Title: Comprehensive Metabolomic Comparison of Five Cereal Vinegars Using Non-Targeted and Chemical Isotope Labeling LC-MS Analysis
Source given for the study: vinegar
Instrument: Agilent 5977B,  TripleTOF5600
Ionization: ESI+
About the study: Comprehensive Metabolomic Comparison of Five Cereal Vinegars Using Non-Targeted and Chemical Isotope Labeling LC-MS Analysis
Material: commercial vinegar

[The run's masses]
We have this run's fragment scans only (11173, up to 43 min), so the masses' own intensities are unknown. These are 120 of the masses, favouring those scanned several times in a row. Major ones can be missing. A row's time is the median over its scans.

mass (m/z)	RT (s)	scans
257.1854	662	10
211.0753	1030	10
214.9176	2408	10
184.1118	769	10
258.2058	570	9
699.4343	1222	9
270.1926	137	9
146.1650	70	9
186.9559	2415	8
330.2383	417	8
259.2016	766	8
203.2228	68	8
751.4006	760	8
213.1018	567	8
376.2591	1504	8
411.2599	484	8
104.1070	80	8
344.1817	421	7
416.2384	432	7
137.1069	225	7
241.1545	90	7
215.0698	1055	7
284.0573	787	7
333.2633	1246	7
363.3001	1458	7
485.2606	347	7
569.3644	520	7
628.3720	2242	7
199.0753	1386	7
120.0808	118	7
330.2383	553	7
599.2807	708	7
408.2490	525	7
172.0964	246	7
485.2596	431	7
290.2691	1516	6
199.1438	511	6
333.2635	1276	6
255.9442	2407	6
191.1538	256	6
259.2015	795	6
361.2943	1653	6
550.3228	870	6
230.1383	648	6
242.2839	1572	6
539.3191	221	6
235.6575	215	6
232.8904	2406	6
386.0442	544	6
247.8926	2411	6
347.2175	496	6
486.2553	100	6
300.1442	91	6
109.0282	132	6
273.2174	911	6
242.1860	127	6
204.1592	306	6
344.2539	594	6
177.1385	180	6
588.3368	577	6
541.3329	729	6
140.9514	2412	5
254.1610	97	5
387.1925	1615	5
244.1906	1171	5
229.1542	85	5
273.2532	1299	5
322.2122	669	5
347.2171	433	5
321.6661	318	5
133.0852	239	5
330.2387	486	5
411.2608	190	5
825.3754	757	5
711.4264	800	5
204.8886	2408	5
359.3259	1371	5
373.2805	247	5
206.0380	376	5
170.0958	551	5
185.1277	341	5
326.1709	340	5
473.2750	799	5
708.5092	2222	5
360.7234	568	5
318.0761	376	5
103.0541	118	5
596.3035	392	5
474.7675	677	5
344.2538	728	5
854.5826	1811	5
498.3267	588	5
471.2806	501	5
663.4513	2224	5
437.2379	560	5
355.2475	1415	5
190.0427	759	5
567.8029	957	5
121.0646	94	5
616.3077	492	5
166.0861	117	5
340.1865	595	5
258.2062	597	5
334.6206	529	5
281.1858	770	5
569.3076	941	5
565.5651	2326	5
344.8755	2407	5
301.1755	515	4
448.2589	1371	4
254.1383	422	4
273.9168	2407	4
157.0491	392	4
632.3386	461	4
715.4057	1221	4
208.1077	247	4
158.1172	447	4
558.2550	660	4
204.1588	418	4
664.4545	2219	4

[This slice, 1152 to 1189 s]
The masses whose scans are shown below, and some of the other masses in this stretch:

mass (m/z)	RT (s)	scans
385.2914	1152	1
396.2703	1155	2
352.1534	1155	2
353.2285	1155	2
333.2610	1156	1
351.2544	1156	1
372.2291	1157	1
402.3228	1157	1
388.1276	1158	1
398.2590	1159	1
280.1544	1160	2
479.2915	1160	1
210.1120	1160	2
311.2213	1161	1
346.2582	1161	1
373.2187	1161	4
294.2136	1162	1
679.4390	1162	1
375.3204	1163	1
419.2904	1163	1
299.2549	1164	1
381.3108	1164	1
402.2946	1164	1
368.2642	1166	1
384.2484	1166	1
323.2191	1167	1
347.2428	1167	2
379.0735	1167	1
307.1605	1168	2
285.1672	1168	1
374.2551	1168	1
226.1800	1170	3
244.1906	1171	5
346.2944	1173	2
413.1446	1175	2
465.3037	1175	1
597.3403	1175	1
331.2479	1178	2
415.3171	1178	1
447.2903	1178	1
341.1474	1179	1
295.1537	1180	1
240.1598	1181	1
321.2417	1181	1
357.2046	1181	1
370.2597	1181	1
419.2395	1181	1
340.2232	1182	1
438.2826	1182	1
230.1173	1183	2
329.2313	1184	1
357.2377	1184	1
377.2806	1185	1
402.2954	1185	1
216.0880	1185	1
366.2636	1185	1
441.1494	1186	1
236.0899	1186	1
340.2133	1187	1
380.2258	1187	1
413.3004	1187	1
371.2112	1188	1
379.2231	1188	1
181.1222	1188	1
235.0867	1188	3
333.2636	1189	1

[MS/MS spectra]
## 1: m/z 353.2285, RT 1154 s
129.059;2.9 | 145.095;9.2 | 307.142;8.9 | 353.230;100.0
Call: The ion is C18H34NaO5+. This ion alone may not settle the call.

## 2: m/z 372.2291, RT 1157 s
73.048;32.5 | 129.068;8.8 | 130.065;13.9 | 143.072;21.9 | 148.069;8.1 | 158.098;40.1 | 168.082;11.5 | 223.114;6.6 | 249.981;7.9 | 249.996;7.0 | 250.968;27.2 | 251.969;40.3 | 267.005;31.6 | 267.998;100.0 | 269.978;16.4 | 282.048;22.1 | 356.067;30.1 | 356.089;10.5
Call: Ion formula probably C21H30N3O3+. Much of the strong signal is not assigned to this ion.

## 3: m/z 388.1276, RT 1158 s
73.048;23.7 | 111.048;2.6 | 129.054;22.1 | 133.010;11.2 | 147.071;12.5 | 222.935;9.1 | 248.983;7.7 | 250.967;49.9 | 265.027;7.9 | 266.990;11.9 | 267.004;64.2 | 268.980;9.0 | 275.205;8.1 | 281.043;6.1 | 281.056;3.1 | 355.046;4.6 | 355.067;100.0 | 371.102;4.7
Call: Reads as siloxane background ion. (p = 0.95)

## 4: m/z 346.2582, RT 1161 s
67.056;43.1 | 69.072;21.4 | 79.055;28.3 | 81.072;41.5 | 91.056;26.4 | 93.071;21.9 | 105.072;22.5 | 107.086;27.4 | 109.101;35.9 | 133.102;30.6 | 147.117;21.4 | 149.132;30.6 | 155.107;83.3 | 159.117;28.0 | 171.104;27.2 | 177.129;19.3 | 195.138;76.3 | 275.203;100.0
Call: The ion is C18H36NO5+. (p = 0.99).
Peaks:
79.055: C6H7+
93.071: C7H9+
107.086: C8H11+
109.101: C8H13+
133.102: C10H13+
147.117: C11H15+
149.132: C11H17+
155.107: C9H15O2+
159.117: C12H15+
171.104: C12H13N+•
177.129: C12H17O+
275.203: C18H27O2+

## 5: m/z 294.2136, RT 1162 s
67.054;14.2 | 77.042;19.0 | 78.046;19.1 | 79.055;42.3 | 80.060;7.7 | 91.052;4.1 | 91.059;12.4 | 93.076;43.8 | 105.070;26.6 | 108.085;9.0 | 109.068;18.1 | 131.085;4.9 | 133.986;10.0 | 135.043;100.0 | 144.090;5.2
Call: The ion is C18H29O3+. What was isolated is the M+1 isotope of that ion.

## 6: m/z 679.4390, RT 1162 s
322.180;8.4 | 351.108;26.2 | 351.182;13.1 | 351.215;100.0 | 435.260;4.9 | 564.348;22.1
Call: Formula candidates: C38H63O10+ 0.17. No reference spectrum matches.

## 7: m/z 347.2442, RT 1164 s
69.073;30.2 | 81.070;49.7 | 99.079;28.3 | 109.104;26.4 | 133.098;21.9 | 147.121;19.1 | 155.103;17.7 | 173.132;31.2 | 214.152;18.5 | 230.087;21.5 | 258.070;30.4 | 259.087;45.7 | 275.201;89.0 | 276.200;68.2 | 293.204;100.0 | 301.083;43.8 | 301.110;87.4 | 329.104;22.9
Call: Small ions: 81.070 C6H9+. No confident formula. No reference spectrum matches.

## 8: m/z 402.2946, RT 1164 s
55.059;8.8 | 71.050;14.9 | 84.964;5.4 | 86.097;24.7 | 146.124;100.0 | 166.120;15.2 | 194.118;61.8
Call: Small ions: 86.097 C5H12N+, 71.050 C4H7O+. Often a marker: 86.097 (leucine or isoleucine immonium); isomers are possible. No confident formula. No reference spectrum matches.

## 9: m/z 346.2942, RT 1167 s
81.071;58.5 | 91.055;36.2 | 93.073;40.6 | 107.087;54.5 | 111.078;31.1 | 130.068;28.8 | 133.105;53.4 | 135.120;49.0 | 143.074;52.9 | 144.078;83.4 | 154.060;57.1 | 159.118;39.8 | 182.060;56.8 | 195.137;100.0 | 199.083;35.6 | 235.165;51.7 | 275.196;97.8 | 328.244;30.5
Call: Small ions: 91.055 C7H7+, 81.071 C6H9+. Often a marker: 91.055 (benzyl or tropylium); isomers are possible. No confident formula. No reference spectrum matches.

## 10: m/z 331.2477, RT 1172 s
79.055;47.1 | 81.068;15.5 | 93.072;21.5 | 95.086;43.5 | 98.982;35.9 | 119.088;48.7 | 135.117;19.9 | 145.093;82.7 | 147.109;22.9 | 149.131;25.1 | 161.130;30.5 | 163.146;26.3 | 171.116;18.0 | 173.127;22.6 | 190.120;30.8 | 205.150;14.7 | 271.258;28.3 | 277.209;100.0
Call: Small ions: 135.117 C10H15+, 95.086 C7H11+, 79.055 C6H7+. No confident formula. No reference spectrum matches.

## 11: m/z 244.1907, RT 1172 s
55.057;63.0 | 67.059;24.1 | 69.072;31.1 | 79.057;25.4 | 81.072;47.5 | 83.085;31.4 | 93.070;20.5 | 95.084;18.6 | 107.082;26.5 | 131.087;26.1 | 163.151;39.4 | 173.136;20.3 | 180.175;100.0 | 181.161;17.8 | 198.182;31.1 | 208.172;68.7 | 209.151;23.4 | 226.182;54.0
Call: The ion is C13H26NO3+. This ion alone may not settle the call. Much of the strong signal is not assigned to this ion.

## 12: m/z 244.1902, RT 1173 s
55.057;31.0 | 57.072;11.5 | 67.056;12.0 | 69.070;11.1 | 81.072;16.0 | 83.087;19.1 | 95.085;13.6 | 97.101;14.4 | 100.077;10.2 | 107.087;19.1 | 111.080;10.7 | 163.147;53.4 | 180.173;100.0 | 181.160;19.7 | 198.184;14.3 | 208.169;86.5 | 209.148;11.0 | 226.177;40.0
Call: The ion is C13H26NO3+. This ion alone may not settle the call.

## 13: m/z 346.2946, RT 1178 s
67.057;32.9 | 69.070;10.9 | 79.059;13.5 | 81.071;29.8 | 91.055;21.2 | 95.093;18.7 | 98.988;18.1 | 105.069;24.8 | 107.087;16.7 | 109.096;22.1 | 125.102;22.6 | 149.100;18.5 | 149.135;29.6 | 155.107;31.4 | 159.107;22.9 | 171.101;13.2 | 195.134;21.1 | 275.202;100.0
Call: Small ions: 107.087 C8H11+, 91.055 C7H7+, 69.070 C5H9+. Often a marker: 91.055 (benzyl or tropylium); isomers are possible. No confident formula. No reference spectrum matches.

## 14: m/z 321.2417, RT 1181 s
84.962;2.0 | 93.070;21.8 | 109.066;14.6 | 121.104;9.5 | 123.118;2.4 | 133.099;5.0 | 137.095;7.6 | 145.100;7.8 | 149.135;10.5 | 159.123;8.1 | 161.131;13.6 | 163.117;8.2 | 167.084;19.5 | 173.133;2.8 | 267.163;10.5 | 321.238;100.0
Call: Small ions: 173.133 C13H17+, 123.118 C9H15+, 109.066 C7H9O+, 93.070 C7H9+. No confident formula. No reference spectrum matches.

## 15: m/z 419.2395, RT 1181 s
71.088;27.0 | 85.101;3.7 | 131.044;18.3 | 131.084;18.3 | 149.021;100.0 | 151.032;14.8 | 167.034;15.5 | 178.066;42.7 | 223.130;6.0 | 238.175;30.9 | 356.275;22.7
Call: Ion formula probably C22H36NaO6+.

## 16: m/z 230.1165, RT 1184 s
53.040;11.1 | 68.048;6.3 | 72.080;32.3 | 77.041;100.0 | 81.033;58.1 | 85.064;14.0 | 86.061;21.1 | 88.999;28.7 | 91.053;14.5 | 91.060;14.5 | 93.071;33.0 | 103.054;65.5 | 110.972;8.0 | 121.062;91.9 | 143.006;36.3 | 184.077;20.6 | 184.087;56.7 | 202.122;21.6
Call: Ion formula probably C14H16NO2+.

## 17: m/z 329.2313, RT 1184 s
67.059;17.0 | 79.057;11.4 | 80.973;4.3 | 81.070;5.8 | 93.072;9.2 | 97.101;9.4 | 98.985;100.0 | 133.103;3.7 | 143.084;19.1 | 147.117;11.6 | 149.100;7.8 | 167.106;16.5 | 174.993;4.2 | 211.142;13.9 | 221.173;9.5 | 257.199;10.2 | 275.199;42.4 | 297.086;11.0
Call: Small ions: 147.117 C11H15+, 97.101 C7H13+, 81.070 C6H9+. No confident formula. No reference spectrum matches.

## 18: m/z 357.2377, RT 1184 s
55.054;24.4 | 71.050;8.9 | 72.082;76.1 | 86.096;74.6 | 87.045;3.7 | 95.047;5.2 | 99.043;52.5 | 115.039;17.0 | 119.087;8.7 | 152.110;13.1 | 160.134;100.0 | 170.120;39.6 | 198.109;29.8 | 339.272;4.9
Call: Likely formula C18H32N2O5 ([M+H]+, ion C18H33N2O5+). (p = 0.96). Class: Carboxylic acids and derivatives.
Peaks:
55.054: C4H7+
71.050: C4H7O+
86.096: C5H12N+
99.043: C5H7O2+
115.039: C5H7O3+
119.087: C9H11+
160.134: C8H18NO2+

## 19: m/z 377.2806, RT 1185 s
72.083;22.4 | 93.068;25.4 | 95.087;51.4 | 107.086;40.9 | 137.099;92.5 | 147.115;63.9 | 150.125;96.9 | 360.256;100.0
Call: Precursor loses NH3 to 360.256. Small ions: 107.086 C8H11+, 95.087 C7H11+. No confident formula. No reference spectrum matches.

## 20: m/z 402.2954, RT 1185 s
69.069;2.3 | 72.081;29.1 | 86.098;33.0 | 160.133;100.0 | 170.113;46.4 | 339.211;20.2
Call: Small ions: 86.098 C5H12N+, 72.081 C4H10N+. Often a marker: 86.098 (leucine or isoleucine immonium); isomers are possible. No confident formula. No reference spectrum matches.

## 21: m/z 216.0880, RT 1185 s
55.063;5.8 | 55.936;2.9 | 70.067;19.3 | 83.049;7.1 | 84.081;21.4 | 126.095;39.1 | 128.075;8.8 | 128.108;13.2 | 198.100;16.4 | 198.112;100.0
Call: Small ions: 128.108 C7H14NO+, 84.081 C5H10N+. Often a marker: 84.081 (lysine or pipecolate immonium); isomers are possible. No confident formula. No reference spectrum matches.

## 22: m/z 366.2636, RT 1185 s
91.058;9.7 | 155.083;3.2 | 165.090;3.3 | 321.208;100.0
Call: Ion formula probably C22H32N5+. (p = 0.54).
Chance of each structure for C22H31N5 [M+H]+:
0.09 CN(C)Cc1ccc(C2CCCN2c2cc(N3CCCCC3)ncn2)cc1
0.04 CN(C)CCNc1nc(C2CC2)cc(N2Cc3ccccc3C(C)(C)C2)n1
0.87 something else
Peaks:
321.208: C20H25N4+ loss of C2H7N

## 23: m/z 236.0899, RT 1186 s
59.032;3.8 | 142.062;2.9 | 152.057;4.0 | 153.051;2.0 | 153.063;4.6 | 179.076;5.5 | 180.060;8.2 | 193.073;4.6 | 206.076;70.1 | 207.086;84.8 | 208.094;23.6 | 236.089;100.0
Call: Ion formula probably C15H11N2O+. What was isolated is the M+1 isotope of that ion.

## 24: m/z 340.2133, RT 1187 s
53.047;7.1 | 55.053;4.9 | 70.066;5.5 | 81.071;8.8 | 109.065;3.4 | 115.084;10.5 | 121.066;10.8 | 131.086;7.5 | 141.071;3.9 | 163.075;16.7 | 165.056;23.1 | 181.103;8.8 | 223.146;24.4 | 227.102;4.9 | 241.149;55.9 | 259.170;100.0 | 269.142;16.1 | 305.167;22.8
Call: Small ions: 131.086 C10H11+, 121.066 C8H9O+, 81.071 C6H9+, 70.066 C4H8N+. No confident formula. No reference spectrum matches.

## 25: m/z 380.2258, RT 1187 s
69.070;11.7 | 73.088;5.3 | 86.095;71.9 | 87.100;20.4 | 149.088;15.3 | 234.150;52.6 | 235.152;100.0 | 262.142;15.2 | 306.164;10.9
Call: Likely formula C20H30N2O5 ([M+H]+, ion C20H31N2O5+). (p = 0.89) Class: Carboxylic acids and derivatives. What was isolated is the M+1 isotope of that ion.

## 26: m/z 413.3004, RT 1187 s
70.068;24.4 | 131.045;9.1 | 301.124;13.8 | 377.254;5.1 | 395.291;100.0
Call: Precursor loses H2O to 395.291. Formula candidates: C22H41N2O5+ 0.87. If right, neutral C22H40N2O5, [M+H]+. Under C22H41N2O5+: assigned ions: 395.291 C22H39N2O4+, 131.045 C4H7N2O3+. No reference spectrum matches.

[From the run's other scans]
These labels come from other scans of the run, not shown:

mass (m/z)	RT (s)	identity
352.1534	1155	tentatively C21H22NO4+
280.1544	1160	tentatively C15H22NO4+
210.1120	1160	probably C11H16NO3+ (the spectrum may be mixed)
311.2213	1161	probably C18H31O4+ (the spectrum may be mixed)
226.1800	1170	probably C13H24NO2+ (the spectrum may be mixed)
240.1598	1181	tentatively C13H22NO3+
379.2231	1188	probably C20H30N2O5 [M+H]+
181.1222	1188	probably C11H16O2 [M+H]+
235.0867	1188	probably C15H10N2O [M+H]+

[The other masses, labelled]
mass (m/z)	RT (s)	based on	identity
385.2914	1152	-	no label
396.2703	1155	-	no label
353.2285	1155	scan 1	probably C18H34NaO5+
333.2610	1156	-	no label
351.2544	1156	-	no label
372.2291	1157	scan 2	tentatively C21H30N3O3+ (the spectrum may be mixed)
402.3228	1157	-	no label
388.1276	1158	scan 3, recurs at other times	probably a siloxane background ion (perhaps background, or a peak's tail)
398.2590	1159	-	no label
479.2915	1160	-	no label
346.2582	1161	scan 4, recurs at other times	C18H36NO5+ (perhaps background, or a peak's tail)
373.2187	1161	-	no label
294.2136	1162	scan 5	perhaps an isotope peak of C18H29O3+
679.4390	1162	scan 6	no label
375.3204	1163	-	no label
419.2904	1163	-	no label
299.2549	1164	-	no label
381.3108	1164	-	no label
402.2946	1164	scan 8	no label
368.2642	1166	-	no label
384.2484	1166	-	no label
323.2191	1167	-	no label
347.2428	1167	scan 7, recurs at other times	no label (perhaps background, or a peak's tail)
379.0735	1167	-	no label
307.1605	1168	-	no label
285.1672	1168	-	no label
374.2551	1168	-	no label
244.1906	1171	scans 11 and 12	probably C13H26NO3+ (the spectrum may be mixed)
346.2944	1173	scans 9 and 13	no label
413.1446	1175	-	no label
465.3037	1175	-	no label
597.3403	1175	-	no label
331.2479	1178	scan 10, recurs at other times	no label (perhaps background, or a peak's tail)
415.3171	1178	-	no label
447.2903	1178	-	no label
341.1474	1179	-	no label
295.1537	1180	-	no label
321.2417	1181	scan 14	no label
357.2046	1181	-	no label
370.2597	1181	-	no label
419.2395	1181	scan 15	tentatively C22H36NaO6+
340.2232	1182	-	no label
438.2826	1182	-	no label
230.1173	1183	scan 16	tentatively C14H16NO2+
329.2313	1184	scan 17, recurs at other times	no label (perhaps background, or a peak's tail)
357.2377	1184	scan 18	probably C18H32N2O5 [M+H]+
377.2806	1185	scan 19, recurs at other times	no label (perhaps background, or a peak's tail)
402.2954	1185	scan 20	no label
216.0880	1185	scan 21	no label
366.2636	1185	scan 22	tentatively C22H32N5+
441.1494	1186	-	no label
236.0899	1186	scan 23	perhaps an isotope peak of C15H11N2O+
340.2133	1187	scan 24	no label
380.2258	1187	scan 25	perhaps an isotope peak of C20H31N2O5+
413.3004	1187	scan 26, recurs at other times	no label (perhaps background, or a peak's tail)
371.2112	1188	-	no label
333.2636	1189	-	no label